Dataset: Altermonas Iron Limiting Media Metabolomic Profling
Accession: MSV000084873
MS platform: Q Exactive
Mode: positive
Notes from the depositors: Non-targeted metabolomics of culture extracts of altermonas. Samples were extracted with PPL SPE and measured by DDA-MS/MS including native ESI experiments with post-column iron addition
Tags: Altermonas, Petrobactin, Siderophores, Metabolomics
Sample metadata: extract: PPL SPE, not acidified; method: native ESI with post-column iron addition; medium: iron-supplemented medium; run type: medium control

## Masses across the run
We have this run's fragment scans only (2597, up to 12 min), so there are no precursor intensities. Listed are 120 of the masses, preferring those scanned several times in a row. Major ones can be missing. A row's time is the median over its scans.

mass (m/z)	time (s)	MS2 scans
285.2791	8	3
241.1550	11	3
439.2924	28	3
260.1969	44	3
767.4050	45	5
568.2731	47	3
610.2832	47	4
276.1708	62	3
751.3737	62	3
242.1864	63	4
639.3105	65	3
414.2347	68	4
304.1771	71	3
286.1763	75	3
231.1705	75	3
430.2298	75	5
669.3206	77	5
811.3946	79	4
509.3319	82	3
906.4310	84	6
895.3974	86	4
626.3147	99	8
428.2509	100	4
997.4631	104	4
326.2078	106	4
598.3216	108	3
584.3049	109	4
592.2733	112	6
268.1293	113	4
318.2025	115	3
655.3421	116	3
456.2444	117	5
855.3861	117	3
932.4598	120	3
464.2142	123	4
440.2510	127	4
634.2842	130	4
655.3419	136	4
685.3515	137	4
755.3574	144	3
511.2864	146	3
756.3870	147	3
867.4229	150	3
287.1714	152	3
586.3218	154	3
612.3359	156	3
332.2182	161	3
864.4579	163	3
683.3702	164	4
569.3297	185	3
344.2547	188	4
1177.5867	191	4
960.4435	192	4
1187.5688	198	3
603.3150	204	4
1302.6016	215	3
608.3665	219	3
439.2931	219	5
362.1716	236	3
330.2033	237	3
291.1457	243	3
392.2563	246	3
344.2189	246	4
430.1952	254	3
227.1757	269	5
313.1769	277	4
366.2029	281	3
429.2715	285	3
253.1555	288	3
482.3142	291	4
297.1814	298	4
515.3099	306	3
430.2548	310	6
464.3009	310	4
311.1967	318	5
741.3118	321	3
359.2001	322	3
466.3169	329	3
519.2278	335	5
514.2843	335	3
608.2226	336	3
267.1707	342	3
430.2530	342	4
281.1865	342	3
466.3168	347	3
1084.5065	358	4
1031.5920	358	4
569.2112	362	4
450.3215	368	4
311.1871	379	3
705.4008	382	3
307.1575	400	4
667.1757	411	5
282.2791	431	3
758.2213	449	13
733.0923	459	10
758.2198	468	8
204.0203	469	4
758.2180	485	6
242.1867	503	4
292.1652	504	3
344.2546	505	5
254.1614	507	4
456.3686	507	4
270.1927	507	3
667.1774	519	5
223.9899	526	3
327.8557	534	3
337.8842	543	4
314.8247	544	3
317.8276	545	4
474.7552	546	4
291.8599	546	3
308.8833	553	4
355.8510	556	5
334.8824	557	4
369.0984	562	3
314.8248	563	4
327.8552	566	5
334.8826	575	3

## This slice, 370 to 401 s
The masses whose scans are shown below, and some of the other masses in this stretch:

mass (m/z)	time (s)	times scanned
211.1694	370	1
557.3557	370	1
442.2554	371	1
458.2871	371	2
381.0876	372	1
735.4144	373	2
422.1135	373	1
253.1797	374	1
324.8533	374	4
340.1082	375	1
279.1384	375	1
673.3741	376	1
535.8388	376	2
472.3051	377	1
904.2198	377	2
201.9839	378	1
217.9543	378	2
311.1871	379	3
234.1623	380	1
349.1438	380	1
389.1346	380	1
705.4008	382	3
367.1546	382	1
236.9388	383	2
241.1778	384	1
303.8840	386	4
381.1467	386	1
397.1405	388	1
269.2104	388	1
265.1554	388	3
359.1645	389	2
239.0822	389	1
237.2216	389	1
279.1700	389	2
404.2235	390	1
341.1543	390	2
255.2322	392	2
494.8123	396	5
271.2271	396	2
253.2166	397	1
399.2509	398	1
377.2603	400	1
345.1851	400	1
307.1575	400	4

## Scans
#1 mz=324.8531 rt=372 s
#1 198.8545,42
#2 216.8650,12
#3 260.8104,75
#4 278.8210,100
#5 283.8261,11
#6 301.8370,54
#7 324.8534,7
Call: Reads as inorganic or metal-containing ion. (p = 0.80)

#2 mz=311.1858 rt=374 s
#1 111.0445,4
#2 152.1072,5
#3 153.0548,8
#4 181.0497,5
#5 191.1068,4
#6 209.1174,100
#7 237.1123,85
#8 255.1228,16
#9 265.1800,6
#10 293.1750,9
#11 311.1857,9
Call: C17H27O5+; most likely C17H26O5 as [M+H]+. No structure assigned. (p = 0.83).
Peak assignments:
311.1857 C17H27O5+ (precursor)
293.1750 C17H25O4+ (H2O lost)
265.1800 C16H25O3+ (CH2O2 lost)
255.1228 C13H19O5+ (C4H8 lost)
237.1123 C13H17O4+ (C4H10O lost)
209.1174 C12H17O3+
191.1068 C12H15O2+
181.0497 C9H9O4+
153.0548 C8H9O3+
111.0445 C6H7O2+

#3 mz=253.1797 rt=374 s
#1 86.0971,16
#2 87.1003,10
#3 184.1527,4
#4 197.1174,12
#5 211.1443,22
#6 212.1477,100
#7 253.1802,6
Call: Losses from the precursor: C4H8 to 197.1174. Fragments with one fitting formula: 86.0971 C5H12N+. Formula: undetermined. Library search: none.

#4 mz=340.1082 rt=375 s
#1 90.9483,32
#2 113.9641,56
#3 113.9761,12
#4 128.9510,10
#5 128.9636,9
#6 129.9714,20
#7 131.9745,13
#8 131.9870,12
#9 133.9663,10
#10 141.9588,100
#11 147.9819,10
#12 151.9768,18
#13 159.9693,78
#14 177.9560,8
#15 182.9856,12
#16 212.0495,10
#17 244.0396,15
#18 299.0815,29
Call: Reads as iron adduct ion (FeC14H24N2O4+). (p = 0.91)

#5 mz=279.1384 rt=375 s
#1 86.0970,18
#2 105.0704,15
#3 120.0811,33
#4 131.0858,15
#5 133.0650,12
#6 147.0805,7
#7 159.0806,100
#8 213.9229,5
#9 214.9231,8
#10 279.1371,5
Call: Fragments with one fitting formula: 131.0858 C10H11+, 120.0811 C8H10N+, 105.0704 C8H9+, 86.0970 C5H12N+. Formula: undetermined. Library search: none.

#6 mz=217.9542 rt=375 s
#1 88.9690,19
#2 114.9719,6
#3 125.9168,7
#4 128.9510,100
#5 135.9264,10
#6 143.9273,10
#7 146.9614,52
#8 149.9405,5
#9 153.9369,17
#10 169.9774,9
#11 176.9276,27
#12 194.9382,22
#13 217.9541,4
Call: Reads as inorganic or metal-containing ion. (p = 0.80)

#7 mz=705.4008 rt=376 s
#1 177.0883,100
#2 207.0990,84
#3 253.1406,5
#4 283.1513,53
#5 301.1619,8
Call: Candidate ion formulas, none certain: C33H62NaO14+ 0.09; C40H58NaO9+ 0.09. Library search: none.

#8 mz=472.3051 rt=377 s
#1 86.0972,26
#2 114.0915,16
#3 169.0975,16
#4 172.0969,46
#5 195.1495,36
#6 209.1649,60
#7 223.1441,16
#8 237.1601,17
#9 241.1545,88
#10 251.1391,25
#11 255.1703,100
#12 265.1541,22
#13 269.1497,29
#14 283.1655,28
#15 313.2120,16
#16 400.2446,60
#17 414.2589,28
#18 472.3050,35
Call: Fragments with one fitting formula: 172.0969 C8H14NO3+, 169.0975 C8H13N2O2+, 114.0915 C6H12NO+, 86.0972 C5H12N+. Formula: undetermined. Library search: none.

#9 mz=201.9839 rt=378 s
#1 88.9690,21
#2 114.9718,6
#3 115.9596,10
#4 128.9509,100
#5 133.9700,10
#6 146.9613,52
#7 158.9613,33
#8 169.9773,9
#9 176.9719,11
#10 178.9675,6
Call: Reads as inorganic or metal-containing ion. (p = 0.80)

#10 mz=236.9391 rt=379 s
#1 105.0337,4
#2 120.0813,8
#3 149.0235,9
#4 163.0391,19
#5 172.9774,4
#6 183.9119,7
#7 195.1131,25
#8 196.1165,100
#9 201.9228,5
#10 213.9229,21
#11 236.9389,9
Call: Reads as inorganic or metal-containing ion. This scan alone may not settle the call. (p = 0.78)

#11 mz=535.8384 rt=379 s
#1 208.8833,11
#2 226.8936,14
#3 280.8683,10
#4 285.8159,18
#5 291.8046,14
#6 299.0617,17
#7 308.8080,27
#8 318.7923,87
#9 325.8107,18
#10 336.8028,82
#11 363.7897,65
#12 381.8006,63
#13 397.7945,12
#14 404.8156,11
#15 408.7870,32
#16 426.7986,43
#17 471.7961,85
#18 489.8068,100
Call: Reads as inorganic or metal-containing ion. (p = 0.80)

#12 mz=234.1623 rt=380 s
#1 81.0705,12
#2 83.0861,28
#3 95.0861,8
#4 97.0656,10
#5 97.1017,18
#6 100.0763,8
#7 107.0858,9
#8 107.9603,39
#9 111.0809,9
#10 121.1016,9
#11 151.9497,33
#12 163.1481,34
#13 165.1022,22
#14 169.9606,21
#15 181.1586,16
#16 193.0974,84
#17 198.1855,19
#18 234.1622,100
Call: Losses from the precursor: HCl to 198.1855. Fragments with one fitting formula: 163.1481 C12H19+, 121.1016 C9H13+, 111.0809 C7H11O+, 107.0858 C8H11+, 100.0763 C5H10NO+, 97.1017 C7H13+, 97.0656 C6H9O+, 95.0861 C7H11+, 83.0861 C6H11+, 81.0705 C6H9+. Formula: undetermined. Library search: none.

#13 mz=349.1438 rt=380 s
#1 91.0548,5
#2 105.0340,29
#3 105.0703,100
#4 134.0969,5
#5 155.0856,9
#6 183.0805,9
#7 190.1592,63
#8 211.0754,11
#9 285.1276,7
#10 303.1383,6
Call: Comes out with scan 2, and together they fit one molecule, C17H26O5, as [M+H]+ there and [M+K]+ here. From this scan alone: Ion formula C22H21O4+; adduct and structure open. (p = 0.99).
Peak assignments:
303.1383 C21H19O2+ (CH2O2 lost)
285.1276 C21H17O+ (CH2O2 + H2O lost)
211.0754 C14H11O2+
183.0805 C13H11O+
155.0856 C12H11+
105.0703 C8H9+
105.0340 C7H5O+
91.0548 C7H7+

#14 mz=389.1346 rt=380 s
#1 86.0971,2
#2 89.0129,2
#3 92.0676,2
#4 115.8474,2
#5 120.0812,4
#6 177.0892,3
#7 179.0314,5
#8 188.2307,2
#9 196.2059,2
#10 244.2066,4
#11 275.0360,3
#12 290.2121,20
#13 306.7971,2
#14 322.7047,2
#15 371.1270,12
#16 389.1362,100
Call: Fragments with one fitting formula: 120.0812 C8H10N+, 86.0971 C5H12N+. Formula: undetermined. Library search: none.

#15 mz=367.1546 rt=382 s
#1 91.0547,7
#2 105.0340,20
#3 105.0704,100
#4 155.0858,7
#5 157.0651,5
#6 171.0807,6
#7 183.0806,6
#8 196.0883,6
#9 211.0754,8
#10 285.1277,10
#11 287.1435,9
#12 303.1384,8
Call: Tentative composition C22H23O5+. (p = 0.56).
Peak assignments:
303.1384 C21H19O2+ (CH2O2 + H2O lost)
287.1435 C21H19O+ (CH4O4 lost)
285.1277 C21H17O+
211.0754 C14H11O2+
183.0806 C13H11O+
171.0807 C12H11O+
157.0651 C11H9O+
155.0858 C12H11+
105.0704 C8H9+
105.0340 C7H5O+
91.0547 C7H7+

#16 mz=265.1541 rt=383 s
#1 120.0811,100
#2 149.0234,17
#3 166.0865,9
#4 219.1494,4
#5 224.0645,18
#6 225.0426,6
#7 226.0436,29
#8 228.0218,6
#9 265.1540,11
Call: Tentative composition C14H21N2O3+. (p = 0.61). Class: Carboxylic acids and derivatives.
Peak assignments:
265.1540 C14H21N2O3+ (precursor)
219.1494 C13H19N2O+ (CH2O2 lost)
166.0865 C9H12NO2+ (C5H9NO lost)
149.0234 C8H5O3+
120.0811 C8H10N+
Structure candidates for C14H20N2O3 [M+H]+, most likely first:
Phenylalanylvaline, CC(C)C(NC(=O)C(N)Cc1ccccc1)C(=O)O 11%
not listed 89%

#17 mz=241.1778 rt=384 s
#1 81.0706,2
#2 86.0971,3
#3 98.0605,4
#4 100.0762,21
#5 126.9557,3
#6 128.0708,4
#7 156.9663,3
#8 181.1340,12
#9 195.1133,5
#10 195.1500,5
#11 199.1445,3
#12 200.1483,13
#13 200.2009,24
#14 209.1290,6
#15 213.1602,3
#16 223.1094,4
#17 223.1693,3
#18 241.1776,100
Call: Formula: undetermined. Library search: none.

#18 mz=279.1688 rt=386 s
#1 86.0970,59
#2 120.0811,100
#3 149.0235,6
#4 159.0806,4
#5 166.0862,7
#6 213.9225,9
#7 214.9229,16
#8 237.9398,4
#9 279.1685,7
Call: Fragments with one fitting formula: 120.0811 C8H10N+, 86.0970 C5H12N+. Formula: undetermined. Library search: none.

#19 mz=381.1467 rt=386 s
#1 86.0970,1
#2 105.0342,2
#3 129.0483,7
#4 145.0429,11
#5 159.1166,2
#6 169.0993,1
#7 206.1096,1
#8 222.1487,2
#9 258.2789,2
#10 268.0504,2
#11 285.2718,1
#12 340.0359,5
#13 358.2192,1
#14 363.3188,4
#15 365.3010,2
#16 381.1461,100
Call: Fragments with one fitting formula: 159.1166 C12H15+, 86.0970 C5H12N+. Formula: undetermined. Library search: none.

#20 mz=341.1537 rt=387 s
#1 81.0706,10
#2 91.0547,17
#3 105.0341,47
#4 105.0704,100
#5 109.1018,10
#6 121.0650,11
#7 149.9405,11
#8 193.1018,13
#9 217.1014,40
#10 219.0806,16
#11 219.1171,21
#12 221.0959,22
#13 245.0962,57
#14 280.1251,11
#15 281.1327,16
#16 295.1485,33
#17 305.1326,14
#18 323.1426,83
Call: Ion formula C24H21O2+; adduct and structure open. (p = 0.99).
Peak assignments:
323.1426 C24H19O+ (H2O lost)
305.1326 C24H17+ (2 H2O lost)
295.1485 C23H19+ (CH2O2 lost)
281.1327 C22H17+ (C2H4O2 lost)
280.1251 C22H16+•
245.0962 C18H13O+ (C6H8O lost)
221.0959 C16H13O+
219.1171 C17H15+
219.0806 C16H11O+
217.1014 C17H13+
193.1018 C15H13+
121.0650 C8H9O+
109.1018 C8H13+
105.0704 C8H9+
105.0341 C7H5O+
91.0547 C7H7+
81.0706 C6H9+

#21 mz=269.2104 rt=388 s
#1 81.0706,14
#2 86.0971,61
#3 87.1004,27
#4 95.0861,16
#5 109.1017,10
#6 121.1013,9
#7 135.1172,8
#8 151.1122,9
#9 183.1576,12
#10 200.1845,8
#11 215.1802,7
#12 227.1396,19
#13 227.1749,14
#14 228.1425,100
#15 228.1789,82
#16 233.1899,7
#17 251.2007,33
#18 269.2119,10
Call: Losses from the precursor: H2O to 251.2007. Fragments with one fitting formula: 151.1122 C10H15O+, 135.1172 C10H15+, 121.1013 C9H13+, 109.1017 C8H13+, 95.0861 C7H11+, 81.0706 C6H9+. Formula: undetermined. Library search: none.

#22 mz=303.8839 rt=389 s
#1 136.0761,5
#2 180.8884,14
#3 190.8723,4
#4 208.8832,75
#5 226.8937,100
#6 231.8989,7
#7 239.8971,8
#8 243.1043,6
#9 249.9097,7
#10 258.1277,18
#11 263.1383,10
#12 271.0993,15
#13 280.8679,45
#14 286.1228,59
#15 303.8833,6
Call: Reads as inorganic or metal-containing ion. (p = 0.80)

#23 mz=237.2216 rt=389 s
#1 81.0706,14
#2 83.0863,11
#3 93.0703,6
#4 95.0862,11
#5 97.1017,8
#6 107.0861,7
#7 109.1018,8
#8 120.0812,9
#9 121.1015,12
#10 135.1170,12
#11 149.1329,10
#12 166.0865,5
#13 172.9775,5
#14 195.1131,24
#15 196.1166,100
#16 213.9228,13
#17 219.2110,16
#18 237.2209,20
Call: Ion formula C16H29O+; adduct and structure open. Some main peaks are unassigned, so the spectrum may be mixed.

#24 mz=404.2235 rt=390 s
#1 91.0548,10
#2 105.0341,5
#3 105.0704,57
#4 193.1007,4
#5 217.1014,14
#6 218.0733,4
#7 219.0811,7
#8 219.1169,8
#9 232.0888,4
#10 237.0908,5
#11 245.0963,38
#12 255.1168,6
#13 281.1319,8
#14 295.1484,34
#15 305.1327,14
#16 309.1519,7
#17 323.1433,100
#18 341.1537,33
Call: C26H30NO3+; most likely C26H26O3 as [M+NH4]+. No structure assigned. (p = 0.93).
Peak assignments:
341.1537 C24H21O2+
323.1433 C24H19O+
305.1327 C24H17+
295.1484 C23H19+
255.1168 C20H15+
245.0963 C18H13O+
237.0908 C16H13O2+
219.1169 C17H15+
219.0811 C16H11O+
217.1014 C17H13+
193.1007 C15H13+
105.0704 C8H9+
105.0341 C7H5O+
91.0548 C7H7+

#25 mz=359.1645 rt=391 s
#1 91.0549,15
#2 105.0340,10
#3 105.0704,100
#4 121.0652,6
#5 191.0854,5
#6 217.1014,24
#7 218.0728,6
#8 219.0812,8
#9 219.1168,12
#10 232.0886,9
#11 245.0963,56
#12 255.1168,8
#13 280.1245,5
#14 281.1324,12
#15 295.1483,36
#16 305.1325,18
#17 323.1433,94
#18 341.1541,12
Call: Ion formula C24H23O3+; adduct and structure open. (p = 0.98).
Peak assignments:
341.1541 C24H21O2+ (H2O lost)
323.1433 C24H19O+ (2 H2O lost)
305.1325 C24H17+ (3 H2O lost)
295.1483 C23H19+ (CH2O2 + H2O lost)
281.1324 C22H17+ (C2H6O3 lost)
255.1168 C20H15+
245.0963 C18H13O+
219.1168 C17H15+
219.0812 C16H11O+
217.1014 C17H13+
191.0854 C15H11+
121.0652 C8H9O+
105.0704 C8H9+
105.0340 C7H5O+
91.0549 C7H7+

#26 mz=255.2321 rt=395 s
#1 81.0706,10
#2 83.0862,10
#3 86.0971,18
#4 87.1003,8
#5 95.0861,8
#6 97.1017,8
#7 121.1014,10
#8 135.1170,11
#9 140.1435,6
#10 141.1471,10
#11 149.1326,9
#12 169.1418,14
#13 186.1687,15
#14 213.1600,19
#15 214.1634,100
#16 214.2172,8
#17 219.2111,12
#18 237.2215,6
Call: Losses from the precursor: 2 H2O to 219.2111. Fragments with one fitting formula: 97.1017 C7H13+, 95.0861 C7H11+, 83.0862 C6H11+, 81.0706 C6H9+. Formula: undetermined. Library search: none.

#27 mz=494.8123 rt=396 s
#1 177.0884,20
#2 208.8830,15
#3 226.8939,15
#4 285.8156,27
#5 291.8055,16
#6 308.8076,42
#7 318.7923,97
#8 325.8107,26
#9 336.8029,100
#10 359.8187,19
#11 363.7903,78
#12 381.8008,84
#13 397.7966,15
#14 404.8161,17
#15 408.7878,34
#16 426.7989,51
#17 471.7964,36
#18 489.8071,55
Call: Reads as inorganic or metal-containing ion. (p = 0.80)

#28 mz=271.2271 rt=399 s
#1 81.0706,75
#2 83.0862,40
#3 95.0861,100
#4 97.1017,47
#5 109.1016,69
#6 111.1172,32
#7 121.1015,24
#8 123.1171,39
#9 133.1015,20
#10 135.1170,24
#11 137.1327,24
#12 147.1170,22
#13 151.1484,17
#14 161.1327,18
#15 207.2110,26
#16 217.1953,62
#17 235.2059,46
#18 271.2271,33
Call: Level 3: related to the [M+H]+ ion of 12-Hydroxy lauric acid, O=C(O)CCCCCCCCCCCO, with +C4H6 (+54.0470 Da). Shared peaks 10, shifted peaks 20. Likely C16H30O3, observed as [M+H]+. Treat the relationship as a lead only.
Peak assignments:
271.2271 C16H31O3+ (precursor)
235.2059 C16H27O+ (2 H2O lost)
217.1953 C16H25+ (3 H2O lost)
151.1484 C11H19+
147.1170 C11H15+
137.1327 C10H17+
135.1170 C10H15+
133.1015 C10H13+
123.1171 C9H15+
121.1015 C9H13+
111.1172 C8H15+
109.1016 C8H13+
97.1017 C7H13+
95.0861 C7H11+
83.0862 C6H11+
81.0706 C6H9+

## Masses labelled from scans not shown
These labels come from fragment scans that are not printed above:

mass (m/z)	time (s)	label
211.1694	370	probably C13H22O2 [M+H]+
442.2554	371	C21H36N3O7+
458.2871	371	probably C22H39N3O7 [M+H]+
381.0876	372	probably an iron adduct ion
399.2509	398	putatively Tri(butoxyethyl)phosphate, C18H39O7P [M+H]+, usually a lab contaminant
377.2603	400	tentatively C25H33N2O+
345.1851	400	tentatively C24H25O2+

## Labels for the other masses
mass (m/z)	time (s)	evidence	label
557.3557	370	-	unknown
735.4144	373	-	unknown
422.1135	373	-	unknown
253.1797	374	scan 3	unknown
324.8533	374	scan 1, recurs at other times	probably an inorganic or metal-containing ion (perhaps background, or a peak's tail)
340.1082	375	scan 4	probably an iron adduct ion
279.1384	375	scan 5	unknown
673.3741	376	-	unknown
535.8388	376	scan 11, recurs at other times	probably an inorganic or metal-containing ion (perhaps background, or a peak's tail)
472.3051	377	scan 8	unknown
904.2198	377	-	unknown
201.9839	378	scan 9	probably an inorganic or metal-containing ion
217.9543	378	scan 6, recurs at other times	probably an inorganic or metal-containing ion (perhaps background, or a peak's tail)
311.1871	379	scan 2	probably C17H26O5 [M+H]+
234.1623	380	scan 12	unknown
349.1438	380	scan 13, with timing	C22H21O4+, though it may just be [M+K]+ of the molecule that gives 311.1871 (C17H26O5)
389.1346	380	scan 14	unknown
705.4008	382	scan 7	unknown
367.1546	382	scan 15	tentatively C22H23O5+
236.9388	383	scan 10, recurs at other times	probably an inorganic or metal-containing ion (perhaps background, or a peak's tail)
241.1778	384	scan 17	unknown
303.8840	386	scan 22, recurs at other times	probably an inorganic or metal-containing ion (perhaps background, or a peak's tail)
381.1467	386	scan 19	unknown
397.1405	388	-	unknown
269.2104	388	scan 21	unknown
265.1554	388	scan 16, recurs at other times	tentatively C14H21N2O3+ (perhaps background, or a peak's tail)
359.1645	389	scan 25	C24H23O3+
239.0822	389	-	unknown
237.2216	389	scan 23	probably C16H29O+ (the spectrum may be mixed)
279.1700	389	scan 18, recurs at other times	unknown (perhaps background, or a peak's tail)
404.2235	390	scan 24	probably C26H26O3 [M+NH4]+
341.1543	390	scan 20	C24H21O2+
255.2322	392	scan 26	unknown
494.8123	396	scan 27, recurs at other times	probably an inorganic or metal-containing ion (perhaps background, or a peak's tail)
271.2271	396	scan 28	probably C16H30O3 [M+H]+
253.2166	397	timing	probably [M+H-H2O]+ of the molecule that gives 271.2271 (C16H30O3)
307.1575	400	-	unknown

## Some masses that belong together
- At 396 s, 2 masses probably come from one molecule, C16H30O3: 271.2271 [M+H]+ and 253.2166 [M+H-H2O]+.